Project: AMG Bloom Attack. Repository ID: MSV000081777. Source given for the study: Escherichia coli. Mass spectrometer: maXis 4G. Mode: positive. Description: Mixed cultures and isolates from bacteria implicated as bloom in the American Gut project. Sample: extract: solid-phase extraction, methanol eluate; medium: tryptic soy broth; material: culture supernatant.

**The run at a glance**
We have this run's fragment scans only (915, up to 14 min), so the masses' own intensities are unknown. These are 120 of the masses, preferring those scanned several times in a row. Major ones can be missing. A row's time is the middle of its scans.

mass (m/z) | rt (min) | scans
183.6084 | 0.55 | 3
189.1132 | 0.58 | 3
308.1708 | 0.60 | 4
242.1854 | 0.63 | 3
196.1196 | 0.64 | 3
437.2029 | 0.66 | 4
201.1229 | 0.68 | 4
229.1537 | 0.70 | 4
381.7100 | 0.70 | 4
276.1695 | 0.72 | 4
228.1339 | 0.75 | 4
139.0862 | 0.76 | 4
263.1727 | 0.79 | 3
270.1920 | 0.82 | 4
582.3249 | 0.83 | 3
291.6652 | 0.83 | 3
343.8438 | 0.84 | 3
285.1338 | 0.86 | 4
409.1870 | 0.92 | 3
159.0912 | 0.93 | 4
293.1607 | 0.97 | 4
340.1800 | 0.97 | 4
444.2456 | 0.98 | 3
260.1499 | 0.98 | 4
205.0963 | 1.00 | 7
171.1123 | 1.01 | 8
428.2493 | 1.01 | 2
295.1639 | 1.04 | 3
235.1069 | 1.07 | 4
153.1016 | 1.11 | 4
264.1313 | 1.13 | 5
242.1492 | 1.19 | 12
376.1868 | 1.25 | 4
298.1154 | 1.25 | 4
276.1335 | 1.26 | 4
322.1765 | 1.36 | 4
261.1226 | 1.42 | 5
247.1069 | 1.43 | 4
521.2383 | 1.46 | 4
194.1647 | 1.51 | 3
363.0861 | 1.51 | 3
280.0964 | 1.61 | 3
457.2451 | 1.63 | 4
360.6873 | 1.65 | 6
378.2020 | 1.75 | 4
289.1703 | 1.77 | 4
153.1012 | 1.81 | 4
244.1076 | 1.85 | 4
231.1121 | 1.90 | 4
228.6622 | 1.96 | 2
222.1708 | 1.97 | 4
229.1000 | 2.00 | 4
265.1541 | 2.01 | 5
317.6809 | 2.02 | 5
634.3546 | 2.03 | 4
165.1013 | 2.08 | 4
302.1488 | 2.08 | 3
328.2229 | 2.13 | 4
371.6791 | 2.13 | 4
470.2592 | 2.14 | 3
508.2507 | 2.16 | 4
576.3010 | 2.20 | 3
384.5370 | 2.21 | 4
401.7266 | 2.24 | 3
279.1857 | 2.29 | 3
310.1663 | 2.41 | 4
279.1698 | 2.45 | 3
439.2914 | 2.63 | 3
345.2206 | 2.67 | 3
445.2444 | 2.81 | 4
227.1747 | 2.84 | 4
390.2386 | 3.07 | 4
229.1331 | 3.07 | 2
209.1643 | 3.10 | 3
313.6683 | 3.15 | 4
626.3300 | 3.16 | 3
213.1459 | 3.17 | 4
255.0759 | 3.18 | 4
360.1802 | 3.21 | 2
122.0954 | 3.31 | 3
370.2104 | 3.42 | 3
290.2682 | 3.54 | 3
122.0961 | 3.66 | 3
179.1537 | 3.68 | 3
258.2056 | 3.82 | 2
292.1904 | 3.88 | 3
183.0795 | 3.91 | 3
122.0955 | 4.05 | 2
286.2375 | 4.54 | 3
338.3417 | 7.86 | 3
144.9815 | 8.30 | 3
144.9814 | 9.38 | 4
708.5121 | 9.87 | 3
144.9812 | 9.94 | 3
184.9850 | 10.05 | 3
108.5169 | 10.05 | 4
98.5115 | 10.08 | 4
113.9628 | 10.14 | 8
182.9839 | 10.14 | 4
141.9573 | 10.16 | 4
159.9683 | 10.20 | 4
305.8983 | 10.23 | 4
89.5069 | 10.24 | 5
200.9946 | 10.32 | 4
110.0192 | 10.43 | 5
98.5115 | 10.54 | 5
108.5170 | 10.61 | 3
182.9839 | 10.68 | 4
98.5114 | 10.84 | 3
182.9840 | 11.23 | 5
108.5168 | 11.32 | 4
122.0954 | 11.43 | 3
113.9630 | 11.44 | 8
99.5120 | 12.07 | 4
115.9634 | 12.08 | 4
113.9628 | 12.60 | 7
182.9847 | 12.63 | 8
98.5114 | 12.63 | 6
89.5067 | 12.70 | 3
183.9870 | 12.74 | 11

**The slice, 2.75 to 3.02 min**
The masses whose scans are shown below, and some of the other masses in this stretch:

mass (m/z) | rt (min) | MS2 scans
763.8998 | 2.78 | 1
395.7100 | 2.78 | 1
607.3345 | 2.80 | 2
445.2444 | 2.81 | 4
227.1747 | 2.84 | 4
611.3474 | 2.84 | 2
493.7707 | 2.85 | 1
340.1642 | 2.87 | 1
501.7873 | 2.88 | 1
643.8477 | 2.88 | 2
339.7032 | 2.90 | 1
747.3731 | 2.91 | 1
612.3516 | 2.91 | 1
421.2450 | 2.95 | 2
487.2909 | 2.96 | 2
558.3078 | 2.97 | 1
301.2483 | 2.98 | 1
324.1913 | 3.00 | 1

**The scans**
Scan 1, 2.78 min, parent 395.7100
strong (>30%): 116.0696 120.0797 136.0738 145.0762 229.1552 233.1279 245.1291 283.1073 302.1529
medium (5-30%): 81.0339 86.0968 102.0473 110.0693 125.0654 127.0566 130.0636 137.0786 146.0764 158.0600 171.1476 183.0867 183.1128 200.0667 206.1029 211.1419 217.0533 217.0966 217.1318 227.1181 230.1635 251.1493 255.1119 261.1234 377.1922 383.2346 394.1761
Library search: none. No formula scored well. Low-mass fragments fit 116.0696 C5H10NO2+, 86.0968 C5H12N+.

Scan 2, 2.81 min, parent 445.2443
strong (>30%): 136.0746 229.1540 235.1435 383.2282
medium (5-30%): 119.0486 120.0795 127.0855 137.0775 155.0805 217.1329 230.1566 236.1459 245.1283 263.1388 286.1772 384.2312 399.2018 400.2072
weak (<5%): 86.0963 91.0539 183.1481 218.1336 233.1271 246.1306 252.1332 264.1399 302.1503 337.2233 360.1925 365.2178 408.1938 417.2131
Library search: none. Tentative formulas, best first: C23H33N4O5+, score 0.11. Neutral losses: C2H6O to 399.2018.

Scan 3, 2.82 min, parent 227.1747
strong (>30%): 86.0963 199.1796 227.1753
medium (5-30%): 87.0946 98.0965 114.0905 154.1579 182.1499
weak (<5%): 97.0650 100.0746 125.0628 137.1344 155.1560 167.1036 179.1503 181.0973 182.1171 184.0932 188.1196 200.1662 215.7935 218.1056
C12H23N2O2+; most likely C12H22N2O2 as [M+H]+. No structure assigned. Estimated probability 0.96.
Fragment ions:
- 86.0963: C5H12N+
- 97.0650: C6H9O+
- 98.0965: C6H12N+
- 100.0746: C5H10NO+
- 114.0905: C6H12NO+
- 154.1579: C10H20N+ loss of C2H3NO2
- 182.1171: C10H16NO2+ loss of C2H7N
- 199.1796: C11H23N2O+ loss of CO
- 227.1753: precursor
Possible structures for C12H22N2O2 [M+H]+ (probability):
- Cyclo(L-leucyl-leucyl), CC(C)CC1NC(=O)C(CC(C)C)NC1=O: 0.51
- Cyclo-(Leu-Ile), CCC(C)C1N=C(O)C(CC(C)C)N=C1O: 0.04
- none of these: 0.45

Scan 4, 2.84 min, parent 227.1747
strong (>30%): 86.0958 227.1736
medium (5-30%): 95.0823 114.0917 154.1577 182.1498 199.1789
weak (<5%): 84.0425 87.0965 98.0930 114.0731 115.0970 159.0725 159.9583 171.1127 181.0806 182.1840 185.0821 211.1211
C12H23N2O2+; most likely C12H22N2O2 as [M+H]+. No structure assigned. Estimated probability 0.96.
Fragment ions:
- 86.0958: C5H12N+
- 114.0917: C6H12NO+
- 154.1577: C10H20N+ loss of C2H3NO2
- 199.1789: C11H23N2O+ loss of CO
- 227.1736: precursor
Possible structures for C12H22N2O2 [M+H]+ (probability):
- Cyclo(L-leucyl-leucyl), CC(C)CC1NC(=O)C(CC(C)C)NC1=O: 0.51
- Cyclo-(Leu-Ile), CCC(C)C1N=C(O)C(CC(C)C)N=C1O: 0.04
- none of these: 0.45

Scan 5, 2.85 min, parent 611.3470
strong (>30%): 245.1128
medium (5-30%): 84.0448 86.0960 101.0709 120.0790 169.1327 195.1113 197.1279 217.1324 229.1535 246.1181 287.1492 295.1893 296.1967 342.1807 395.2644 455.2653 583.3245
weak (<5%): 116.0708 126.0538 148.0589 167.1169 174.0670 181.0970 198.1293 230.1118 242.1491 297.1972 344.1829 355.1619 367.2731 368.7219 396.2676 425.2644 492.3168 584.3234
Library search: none. No formula scored well. Low-mass fragments fit 101.0709 C4H9N2O+, 86.0960 C5H12N+, 84.0448 C4H6NO+.

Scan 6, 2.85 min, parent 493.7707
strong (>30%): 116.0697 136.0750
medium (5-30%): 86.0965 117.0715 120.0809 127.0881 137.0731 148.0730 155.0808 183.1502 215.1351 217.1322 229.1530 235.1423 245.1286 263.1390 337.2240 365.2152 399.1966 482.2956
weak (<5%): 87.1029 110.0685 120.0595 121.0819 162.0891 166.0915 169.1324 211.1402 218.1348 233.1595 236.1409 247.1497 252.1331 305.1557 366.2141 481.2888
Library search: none. No formula scored well. Low-mass fragments fit 120.0809 C8H10N+, 116.0697 C5H10NO2+, 86.0965 C5H12N+.

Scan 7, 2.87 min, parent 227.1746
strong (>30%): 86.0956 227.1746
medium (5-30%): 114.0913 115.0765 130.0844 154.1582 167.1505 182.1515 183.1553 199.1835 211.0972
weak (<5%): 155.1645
C12H23N2O2+; most likely C12H22N2O2 as [M+H]+. No structure assigned. Estimated probability 0.95.
Fragment ions:
- 86.0956: C5H12N+
- 114.0913: C6H12NO+
- 115.0765: C6H11O2+
- 130.0844: C6H12NO2+ loss of C6H11N
- 154.1582: C10H20N+ loss of C2H3NO2
- 182.1515: C11H20NO+ loss of CH3NO
- 227.1746: precursor
Possible structures for C12H22N2O2 [M+H]+ (probability):
- Cyclo(L-leucyl-leucyl), CC(C)CC1NC(=O)C(CC(C)C)NC1=O: 0.51
- Cyclo-(Leu-Ile), CCC(C)C1N=C(O)C(CC(C)C)N=C1O: 0.04
- none of these: 0.45

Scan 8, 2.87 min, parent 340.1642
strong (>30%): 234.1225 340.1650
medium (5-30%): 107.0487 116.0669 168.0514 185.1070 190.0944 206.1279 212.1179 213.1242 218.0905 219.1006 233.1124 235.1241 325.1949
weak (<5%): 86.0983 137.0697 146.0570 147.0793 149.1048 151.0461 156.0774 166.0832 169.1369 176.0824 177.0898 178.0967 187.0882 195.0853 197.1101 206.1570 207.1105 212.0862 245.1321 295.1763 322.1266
Tentative composition C19H22N3O3+. Estimated probability 0.55.
Fragment ions:
- 107.0487: C7H7O+
- 137.0697: C7H9N2O+
- 147.0793: C10H11O+
- 185.1070: C12H13N2+
- 206.1279: C11H16N3O+
- 212.1179: C13H14N3+
- 218.0905: C11H12N3O2+
- 219.1006: C13H15O3+
- 234.1225: C12H16N3O2+
- 340.1650: precursor

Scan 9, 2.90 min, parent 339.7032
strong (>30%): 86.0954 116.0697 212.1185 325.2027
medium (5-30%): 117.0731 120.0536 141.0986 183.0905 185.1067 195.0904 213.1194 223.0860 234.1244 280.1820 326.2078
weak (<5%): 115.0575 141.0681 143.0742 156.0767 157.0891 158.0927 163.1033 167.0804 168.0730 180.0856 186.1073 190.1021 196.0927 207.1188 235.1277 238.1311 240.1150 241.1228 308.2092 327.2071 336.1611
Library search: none. No formula scored well. Low-mass fragments fit 116.0697 C5H10NO2+, 86.0954 C5H12N+.

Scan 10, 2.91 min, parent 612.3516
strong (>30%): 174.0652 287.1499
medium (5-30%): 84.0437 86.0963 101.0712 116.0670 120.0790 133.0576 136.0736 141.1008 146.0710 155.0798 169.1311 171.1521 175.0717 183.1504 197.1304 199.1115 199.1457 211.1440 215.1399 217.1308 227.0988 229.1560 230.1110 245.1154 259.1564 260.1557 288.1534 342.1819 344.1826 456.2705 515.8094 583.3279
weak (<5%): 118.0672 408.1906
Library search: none. No formula scored well. Low-mass fragments fit 101.0712 C4H9N2O+, 86.0963 C5H12N+.

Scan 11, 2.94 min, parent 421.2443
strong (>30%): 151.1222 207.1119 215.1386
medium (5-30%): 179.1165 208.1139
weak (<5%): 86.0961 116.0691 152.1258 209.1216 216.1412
C21H33N4O5+; most likely C21H32N4O5 as [M+H]+. No structure assigned. Estimated probability 0.84. Likely class: Carboxylic acids and derivatives.
Fragment ions:
- 151.1222: C9H15N2+
- 179.1165: C10H15N2O+
- 207.1119: C11H15N2O2+
- 215.1386: C10H19N2O3+

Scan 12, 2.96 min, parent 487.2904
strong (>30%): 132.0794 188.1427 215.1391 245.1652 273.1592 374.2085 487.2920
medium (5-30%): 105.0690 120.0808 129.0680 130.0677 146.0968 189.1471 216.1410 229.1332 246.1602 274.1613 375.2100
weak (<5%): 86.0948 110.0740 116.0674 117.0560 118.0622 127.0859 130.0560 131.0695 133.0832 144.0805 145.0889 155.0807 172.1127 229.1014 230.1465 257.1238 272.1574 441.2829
C26H39N4O5+; most likely C26H38N4O5 as [M+H]+. No structure assigned. Estimated probability 0.76.
Fragment ions:
- 105.0690: C8H9+
- 120.0808: C8H10N+
- 127.0859: C6H11N2O+
- 129.0680: C10H9+
- 131.0695: C6H11O3+
- 132.0794: C9H10N+
- 146.0968: C10H12N+
- 155.0807: C7H11N2O2+
- 172.1127: C12H14N+
- 188.1427: C13H18N+
- 215.1391: C10H19N2O3+
- 229.1332: C14H17N2O+
- 245.1652: C15H21N2O+
- 246.1602: C14H20N3O+
- 273.1592: C16H21N2O2+
- 487.2920: precursor

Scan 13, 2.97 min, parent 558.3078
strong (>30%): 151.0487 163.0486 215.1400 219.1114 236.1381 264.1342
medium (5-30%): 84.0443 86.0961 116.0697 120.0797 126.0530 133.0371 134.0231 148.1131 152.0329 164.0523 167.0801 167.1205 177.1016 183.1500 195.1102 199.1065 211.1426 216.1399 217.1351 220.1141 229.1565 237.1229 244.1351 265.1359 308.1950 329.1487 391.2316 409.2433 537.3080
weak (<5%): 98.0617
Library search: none. No formula scored well. Low-mass fragments fit 116.0697 C5H10NO2+, 86.0961 C5H12N+, 84.0443 C4H6NO+.

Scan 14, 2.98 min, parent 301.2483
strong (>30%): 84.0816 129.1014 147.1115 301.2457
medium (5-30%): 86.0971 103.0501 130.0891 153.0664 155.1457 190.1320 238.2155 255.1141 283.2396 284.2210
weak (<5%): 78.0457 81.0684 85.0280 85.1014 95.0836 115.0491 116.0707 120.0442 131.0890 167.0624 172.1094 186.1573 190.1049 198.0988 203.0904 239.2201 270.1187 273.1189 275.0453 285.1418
[M+H]+ of C16H32N2O3; best candidate, uncertain: Lys-C10:0, CCCCCCCCCC(=O)NC(CCCCN)C(=O)O. Estimated probability 0.63.
Fragment ions:
- 84.0816: C5H10N+
- 86.0971: C5H12N+
- 103.0501: C3H7N2O2+
- 116.0707: C5H10NO2+
- 129.1014: C6H13N2O+
- 147.1115: C6H15N2O2+
- 238.2155: C15H28NO+ loss of CH5NO2
- 283.2396: C16H31N2O2+ loss of H2O
- 284.2210: C16H30NO3+ loss of NH3
- 301.2457: precursor
Possible structures for C16H32N2O3 [M+H]+ (probability):
- Lys-C10:0, CCCCCCCCCC(=O)NC(CCCCN)C(=O)O: 0.63
- none of these: 0.37

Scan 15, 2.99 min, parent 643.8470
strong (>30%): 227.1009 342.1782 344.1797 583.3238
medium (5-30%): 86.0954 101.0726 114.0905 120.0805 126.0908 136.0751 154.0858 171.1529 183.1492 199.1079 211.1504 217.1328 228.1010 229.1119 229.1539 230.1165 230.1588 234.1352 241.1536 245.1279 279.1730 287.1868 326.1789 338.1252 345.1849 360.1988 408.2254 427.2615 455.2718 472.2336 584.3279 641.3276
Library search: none. No formula scored well. Low-mass fragments fit 120.0805 C8H10N+, 86.0954 C5H12N+.

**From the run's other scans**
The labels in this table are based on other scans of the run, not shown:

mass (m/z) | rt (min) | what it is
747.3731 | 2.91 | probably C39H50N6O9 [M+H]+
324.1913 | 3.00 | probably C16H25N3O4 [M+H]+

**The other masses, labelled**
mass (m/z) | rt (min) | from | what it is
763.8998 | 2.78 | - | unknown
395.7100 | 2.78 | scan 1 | unknown
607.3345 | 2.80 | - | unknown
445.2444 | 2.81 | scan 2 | unknown
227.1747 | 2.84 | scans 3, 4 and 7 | probably C12H22N2O2 [M+H]+
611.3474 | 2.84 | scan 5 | unknown
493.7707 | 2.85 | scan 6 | unknown
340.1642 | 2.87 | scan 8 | tentatively C19H22N3O3+
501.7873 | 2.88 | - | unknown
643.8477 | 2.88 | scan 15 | unknown
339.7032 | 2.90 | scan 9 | unknown
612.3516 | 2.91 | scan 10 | unknown
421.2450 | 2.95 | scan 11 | probably C21H32N4O5 [M+H]+
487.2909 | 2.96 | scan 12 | probably C26H38N4O5 [M+H]+
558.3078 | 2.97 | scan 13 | unknown
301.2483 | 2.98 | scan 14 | tentatively Lys-C10:0, C16H32N2O3 [M+H]+